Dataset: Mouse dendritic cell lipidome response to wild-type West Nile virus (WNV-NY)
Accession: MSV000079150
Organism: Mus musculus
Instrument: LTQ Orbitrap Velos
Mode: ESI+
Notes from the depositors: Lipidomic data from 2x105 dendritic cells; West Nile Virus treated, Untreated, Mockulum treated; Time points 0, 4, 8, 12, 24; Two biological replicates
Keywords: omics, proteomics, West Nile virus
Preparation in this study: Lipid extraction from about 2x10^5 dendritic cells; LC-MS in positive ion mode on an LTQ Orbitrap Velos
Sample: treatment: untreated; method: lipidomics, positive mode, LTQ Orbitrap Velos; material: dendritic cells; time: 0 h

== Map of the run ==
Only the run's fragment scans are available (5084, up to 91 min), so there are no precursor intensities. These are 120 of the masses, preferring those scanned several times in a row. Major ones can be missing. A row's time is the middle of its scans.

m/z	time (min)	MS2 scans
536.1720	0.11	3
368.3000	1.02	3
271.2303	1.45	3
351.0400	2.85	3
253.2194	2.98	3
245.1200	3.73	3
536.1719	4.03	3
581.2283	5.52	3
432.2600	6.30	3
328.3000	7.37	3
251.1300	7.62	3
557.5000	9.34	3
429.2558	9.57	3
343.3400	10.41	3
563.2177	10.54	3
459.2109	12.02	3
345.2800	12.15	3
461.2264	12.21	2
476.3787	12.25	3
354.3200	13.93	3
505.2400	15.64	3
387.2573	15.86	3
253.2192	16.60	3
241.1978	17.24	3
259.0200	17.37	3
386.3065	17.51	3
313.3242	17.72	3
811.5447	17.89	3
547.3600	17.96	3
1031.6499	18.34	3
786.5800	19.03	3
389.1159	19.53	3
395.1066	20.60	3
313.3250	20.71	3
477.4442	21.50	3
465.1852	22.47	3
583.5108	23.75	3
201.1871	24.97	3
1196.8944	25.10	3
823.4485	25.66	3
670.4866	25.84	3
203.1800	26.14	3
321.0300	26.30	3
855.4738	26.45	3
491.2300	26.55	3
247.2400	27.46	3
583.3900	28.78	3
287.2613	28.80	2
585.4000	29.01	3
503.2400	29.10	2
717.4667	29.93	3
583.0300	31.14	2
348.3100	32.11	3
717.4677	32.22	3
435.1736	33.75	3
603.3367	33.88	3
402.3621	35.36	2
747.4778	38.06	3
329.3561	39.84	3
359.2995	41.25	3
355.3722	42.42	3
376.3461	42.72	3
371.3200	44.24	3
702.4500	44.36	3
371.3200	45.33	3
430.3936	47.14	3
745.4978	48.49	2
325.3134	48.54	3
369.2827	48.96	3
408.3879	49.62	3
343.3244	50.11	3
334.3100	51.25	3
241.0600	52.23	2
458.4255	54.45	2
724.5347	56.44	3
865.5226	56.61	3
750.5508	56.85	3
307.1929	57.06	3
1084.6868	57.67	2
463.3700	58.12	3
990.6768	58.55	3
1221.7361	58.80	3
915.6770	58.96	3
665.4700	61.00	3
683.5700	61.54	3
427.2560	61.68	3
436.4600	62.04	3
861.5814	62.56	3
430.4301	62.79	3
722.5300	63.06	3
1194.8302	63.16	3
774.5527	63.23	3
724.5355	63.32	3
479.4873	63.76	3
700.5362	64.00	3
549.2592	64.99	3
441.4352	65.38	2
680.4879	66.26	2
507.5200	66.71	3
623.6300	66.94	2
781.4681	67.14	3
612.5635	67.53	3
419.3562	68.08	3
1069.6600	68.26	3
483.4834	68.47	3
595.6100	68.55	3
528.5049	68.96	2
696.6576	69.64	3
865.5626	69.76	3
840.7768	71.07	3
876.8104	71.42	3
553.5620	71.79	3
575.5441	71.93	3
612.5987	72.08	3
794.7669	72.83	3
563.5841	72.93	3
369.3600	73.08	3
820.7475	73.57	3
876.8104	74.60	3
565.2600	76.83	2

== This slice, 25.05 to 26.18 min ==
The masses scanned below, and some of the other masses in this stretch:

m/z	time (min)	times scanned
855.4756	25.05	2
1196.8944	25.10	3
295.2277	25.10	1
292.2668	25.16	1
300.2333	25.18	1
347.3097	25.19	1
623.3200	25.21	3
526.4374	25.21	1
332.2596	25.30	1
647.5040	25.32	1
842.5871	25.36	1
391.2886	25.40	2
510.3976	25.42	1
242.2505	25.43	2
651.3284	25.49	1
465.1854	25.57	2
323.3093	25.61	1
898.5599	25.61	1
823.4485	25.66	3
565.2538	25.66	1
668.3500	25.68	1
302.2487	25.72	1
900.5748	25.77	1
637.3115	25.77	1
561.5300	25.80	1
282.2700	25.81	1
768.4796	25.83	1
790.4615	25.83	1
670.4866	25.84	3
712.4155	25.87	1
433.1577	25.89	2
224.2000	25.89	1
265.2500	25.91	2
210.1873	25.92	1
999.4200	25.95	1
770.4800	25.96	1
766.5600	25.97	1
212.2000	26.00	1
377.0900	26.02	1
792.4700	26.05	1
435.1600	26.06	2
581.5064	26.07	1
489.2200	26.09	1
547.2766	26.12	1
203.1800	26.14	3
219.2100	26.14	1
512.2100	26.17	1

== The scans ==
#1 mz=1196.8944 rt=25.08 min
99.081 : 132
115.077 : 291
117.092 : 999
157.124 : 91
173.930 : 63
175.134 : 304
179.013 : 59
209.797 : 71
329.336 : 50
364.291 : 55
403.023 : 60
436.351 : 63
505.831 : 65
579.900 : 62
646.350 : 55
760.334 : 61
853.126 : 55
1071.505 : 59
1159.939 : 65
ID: Likely formula C60H122O21 ([M+NH4]+, ion C60H126NO21+). Estimated probability 0.75.
Ranked candidates for C60H122O21 [M+NH4]+: 0.48 CC(O)COC(C)COC(C)COC(C)COC(C)COC(C)COC(C)COC(C)COC(C)COC(C)COC(C)COC(C)COC(C)COC(C)COC(C)COC(C)COC(C)COC(C)COC(C)COC(C)CO; 0.52 other
Peak formulas, by exact mass: m/z 99.081 C6H11O+; m/z 115.077 C6H11O2+; m/z 117.092 C6H13O2+; m/z 157.124 C9H17O2+; m/z 175.134 C9H19O3+; m/z 364.291 C22H38NO3+; m/z 436.351 C26H46NO4+

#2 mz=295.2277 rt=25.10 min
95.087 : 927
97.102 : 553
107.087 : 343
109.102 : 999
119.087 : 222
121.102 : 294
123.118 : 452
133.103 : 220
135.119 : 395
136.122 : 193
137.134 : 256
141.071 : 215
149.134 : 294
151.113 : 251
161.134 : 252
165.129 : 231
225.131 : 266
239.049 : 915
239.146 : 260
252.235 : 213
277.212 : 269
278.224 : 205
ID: Best ion formula, uncertain: C18H31O3+. Estimated probability 0.83.
Peak formulas, by exact mass: m/z 95.087 C7H11+; m/z 97.102 C7H13+; m/z 107.087 C8H11+; m/z 109.102 C8H13+; m/z 119.087 C9H11+; m/z 121.102 C9H13+; m/z 123.118 C9H15+; m/z 133.103 C10H13+; m/z 135.119 C10H15+; m/z 137.134 C10H17+; m/z 141.071 C11H9+; m/z 149.134 C11H17+; m/z 151.113 C10H15O+; m/z 161.134 C12H17+; m/z 165.129 C11H17O+

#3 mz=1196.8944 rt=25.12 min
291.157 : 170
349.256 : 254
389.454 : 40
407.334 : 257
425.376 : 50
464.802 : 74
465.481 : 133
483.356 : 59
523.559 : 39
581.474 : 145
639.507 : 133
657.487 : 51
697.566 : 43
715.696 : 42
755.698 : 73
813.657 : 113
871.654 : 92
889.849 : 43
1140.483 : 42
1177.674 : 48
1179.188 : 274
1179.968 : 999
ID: Best ion formula, uncertain: C60H126NO21+. A better scan would help confirm this. Some main peaks are unassigned, so the spectrum may be mixed.

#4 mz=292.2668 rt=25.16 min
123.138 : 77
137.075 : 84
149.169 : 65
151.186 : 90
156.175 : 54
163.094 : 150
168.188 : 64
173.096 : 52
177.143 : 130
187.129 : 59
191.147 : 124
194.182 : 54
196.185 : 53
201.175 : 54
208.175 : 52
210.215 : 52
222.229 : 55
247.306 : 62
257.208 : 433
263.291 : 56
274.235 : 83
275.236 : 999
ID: Best ion formula, uncertain: C19H34NO+. A better scan would help confirm this.

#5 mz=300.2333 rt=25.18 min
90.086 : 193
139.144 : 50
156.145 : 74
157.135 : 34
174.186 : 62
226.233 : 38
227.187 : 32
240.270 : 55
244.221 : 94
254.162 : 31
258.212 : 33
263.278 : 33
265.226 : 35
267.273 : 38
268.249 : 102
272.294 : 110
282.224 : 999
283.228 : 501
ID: Best ion formula, uncertain: C18H31NNaO+. This ion alone may not settle the call. Estimated probability 0.80.
Peak formulas, by exact mass: m/z 174.186 C10H24NO+; m/z 282.224 C18H29NNa+

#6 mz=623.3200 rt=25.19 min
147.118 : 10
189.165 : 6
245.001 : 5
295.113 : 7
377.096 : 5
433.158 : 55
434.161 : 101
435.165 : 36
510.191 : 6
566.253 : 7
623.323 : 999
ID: Best ion formula, uncertain: C33H51O7P2+. What was isolated is the M+2 isotope of that ion.

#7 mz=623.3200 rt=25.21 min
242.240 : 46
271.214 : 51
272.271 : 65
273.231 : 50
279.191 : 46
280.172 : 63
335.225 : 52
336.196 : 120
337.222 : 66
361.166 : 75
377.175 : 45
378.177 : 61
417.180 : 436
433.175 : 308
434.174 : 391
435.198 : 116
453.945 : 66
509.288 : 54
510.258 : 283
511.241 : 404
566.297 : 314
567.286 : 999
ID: Likely formula C33H50O7P2 ([M+H]+, ion C33H51O7P2+). What was isolated is the M+2 isotope of that ion. Estimated probability 0.75.

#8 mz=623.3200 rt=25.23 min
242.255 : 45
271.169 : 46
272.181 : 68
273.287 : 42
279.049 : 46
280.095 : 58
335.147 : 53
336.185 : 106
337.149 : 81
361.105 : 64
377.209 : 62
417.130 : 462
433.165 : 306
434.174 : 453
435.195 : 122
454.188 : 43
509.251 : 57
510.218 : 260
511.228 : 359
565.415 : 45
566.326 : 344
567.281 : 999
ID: Best ion formula, uncertain: C33H51O7P2+. What was isolated is the M+2 isotope of that ion.

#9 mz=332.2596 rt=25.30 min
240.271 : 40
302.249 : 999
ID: Neutral losses: CH2O to 302.249. Candidate ion formulas, none certain: C21H34NO2+, score 0.68. If right, neutral C21H33NO2, [M+H]+.

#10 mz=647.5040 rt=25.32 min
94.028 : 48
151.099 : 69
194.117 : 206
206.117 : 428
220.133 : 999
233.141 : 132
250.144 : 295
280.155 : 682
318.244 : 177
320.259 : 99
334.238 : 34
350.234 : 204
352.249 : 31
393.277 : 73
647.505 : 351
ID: Likely formula C36H68N2O6 ([M+Na]+, ion C36H68N2NaO6+). Estimated probability 0.76.
Peak formulas, by exact mass: m/z 94.028 C3H5NNaO+; m/z 151.099 C6H15O4+; m/z 194.117 C9H17NNaO2+; m/z 233.141 C11H21O5+; m/z 647.505 precursor

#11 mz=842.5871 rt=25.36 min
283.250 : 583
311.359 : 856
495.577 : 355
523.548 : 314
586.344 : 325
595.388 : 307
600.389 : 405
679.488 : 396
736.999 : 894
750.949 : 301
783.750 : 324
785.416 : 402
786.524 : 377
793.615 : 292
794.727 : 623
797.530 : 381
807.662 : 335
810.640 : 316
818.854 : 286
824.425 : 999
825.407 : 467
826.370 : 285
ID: Neutral losses: C2H7N to 797.530, C4H8 to 786.524.

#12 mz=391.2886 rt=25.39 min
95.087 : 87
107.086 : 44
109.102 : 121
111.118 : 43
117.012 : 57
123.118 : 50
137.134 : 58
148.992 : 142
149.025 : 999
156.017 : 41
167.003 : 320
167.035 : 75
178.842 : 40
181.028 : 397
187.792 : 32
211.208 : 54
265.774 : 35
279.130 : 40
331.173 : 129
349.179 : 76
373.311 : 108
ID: [M+H]+ of C24H38O4; a weak lead is Dioctyl Phthalate, CCCCCCCCOC(=O)c1ccccc1C(=O)OCCCCCCCC or something close to it. Estimated probability 0.60.
Peak formulas, by exact mass: m/z 95.087 C7H11+; m/z 107.086 C8H11+; m/z 109.102 C8H13+; m/z 111.118 C8H15+; m/z 123.118 C9H15+; m/z 137.134 C10H17+; m/z 149.025 C8H5O3+; m/z 167.035 C8H7O4+; m/z 211.208 C14H27O+

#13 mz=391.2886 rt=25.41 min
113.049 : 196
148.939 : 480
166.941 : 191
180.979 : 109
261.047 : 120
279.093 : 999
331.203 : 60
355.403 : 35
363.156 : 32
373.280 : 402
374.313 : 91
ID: Best ion formula, uncertain: C24H39O4+. A better scan would help confirm this. Some main peaks are unassigned, so the spectrum may be mixed.

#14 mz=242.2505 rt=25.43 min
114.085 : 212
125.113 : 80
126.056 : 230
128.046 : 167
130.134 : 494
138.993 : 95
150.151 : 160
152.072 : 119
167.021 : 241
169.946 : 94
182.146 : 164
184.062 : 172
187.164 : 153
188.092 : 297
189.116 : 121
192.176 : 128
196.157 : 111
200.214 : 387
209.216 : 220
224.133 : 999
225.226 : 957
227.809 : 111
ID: Neutral losses: NH3 to 225.226.

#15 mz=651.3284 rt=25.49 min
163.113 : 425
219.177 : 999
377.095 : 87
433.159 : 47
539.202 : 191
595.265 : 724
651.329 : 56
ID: Neutral losses: C4H8 to 595.265. Candidate ion formulas, none certain: C30H51O15+, score 0.25.

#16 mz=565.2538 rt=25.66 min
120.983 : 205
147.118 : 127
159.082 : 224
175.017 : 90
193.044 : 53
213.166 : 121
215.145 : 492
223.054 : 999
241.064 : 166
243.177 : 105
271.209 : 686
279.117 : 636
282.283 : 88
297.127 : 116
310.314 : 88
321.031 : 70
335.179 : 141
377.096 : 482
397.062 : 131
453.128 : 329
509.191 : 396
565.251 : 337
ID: Best ion formula, uncertain: C29H43O7P2+. Estimated probability 0.58.
Peak formulas, by exact mass: m/z 147.118 C11H15+; m/z 159.082 C11H11O+; m/z 175.017 C6H8O4P+; m/z 213.166 C16H21+; m/z 215.145 C15H19O+; m/z 241.064 C11H14O4P+; m/z 243.177 C17H23O+; m/z 271.209 C19H27O+; m/z 321.031 C11H15O7P2+; m/z 377.096 C15H23O7P2+; m/z 397.062 C17H19O7P2+; m/z 453.128 C21H27O7P2+; m/z 509.191 C25H35O7P2+; m/z 565.251 precursor

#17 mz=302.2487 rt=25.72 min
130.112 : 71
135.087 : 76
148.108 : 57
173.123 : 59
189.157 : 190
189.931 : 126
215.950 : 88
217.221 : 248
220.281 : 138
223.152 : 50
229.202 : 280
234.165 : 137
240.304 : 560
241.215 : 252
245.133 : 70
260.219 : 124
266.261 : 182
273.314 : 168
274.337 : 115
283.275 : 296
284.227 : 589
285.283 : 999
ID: Best ion formula, uncertain: C18H33NNaO+. This ion alone may not settle the call.

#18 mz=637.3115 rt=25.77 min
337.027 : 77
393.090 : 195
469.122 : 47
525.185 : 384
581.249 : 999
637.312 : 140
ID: Neutral losses: C4H8 to 581.249. Candidate ion formulas, none certain: C29H49O15+, score 0.42.

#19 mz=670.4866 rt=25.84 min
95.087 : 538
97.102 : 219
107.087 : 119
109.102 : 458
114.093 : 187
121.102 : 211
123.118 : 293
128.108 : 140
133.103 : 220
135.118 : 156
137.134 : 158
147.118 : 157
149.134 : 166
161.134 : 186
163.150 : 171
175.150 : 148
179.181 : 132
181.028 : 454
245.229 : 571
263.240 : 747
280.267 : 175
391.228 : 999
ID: Low-mass fragments fit 97.102 C7H13+. Candidate ion formulas, none certain: C37H69NO7P+, score 0.24.

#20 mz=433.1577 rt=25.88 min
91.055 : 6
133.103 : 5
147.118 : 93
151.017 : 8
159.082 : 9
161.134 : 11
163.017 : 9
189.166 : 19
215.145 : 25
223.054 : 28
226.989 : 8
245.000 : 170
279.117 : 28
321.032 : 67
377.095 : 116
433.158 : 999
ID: Neutral losses: C4H8 to 377.095. Candidate ion formulas, none certain: C20H25N4O5S+, score 0.23.

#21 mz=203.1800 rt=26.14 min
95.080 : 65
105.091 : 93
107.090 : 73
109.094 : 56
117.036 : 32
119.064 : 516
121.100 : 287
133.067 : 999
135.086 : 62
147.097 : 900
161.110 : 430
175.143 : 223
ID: Composition C15H23+; not identified further. A better scan would help confirm this. Some main peaks are unassigned, so the spectrum may be mixed.

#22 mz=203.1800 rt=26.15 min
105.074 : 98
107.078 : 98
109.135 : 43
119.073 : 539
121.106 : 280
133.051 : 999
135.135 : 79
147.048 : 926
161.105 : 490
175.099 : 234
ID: Composition C15H23+; not identified further. A better scan would help confirm this. Some main peaks are unassigned, so the spectrum may be mixed.

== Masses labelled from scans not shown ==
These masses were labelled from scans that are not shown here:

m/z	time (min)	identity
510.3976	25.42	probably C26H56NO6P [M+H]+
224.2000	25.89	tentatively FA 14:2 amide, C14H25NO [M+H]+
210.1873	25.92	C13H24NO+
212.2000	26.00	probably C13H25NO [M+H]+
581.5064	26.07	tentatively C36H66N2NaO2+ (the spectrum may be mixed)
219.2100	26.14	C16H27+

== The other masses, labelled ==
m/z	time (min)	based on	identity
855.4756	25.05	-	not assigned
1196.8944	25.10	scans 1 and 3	probably C60H122O21 [M+NH4]+
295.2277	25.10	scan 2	tentatively C18H31O3+
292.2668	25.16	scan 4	tentatively C19H34NO+
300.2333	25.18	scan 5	tentatively C18H31NNaO+
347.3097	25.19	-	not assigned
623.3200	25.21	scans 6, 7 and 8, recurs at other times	perhaps an isotope peak of C33H51O7P2+ (perhaps background, or a peak's tail)
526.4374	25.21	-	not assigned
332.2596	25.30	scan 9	not assigned
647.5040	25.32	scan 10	probably C36H68N2O6 [M+Na]+
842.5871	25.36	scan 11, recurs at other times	not assigned (perhaps background, or a peak's tail)
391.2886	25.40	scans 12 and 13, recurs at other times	tentatively Dioctyl Phthalate or an isomer, C24H38O4 [M+H]+, usually a lab contaminant (perhaps background, or a peak's tail)
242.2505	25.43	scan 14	not assigned
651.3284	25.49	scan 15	not assigned
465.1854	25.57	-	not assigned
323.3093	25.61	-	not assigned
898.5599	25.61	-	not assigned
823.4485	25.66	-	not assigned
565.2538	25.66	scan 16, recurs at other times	tentatively C29H43O7P2+ (perhaps background, or a peak's tail)
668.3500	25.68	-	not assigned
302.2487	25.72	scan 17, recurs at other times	tentatively C18H33NNaO+ (perhaps background, or a peak's tail)
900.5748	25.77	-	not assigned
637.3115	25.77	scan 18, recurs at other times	not assigned (perhaps background, or a peak's tail)
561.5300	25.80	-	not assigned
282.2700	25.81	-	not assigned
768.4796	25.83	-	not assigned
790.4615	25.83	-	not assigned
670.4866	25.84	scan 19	not assigned
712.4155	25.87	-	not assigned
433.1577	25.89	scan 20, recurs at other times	not assigned (perhaps background, or a peak's tail)
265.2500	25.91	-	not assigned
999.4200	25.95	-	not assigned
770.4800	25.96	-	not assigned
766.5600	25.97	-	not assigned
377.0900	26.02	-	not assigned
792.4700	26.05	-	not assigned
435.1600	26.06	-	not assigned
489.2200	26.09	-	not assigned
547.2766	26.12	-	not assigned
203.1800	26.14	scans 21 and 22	probably C15H23+ (the spectrum may be mixed)
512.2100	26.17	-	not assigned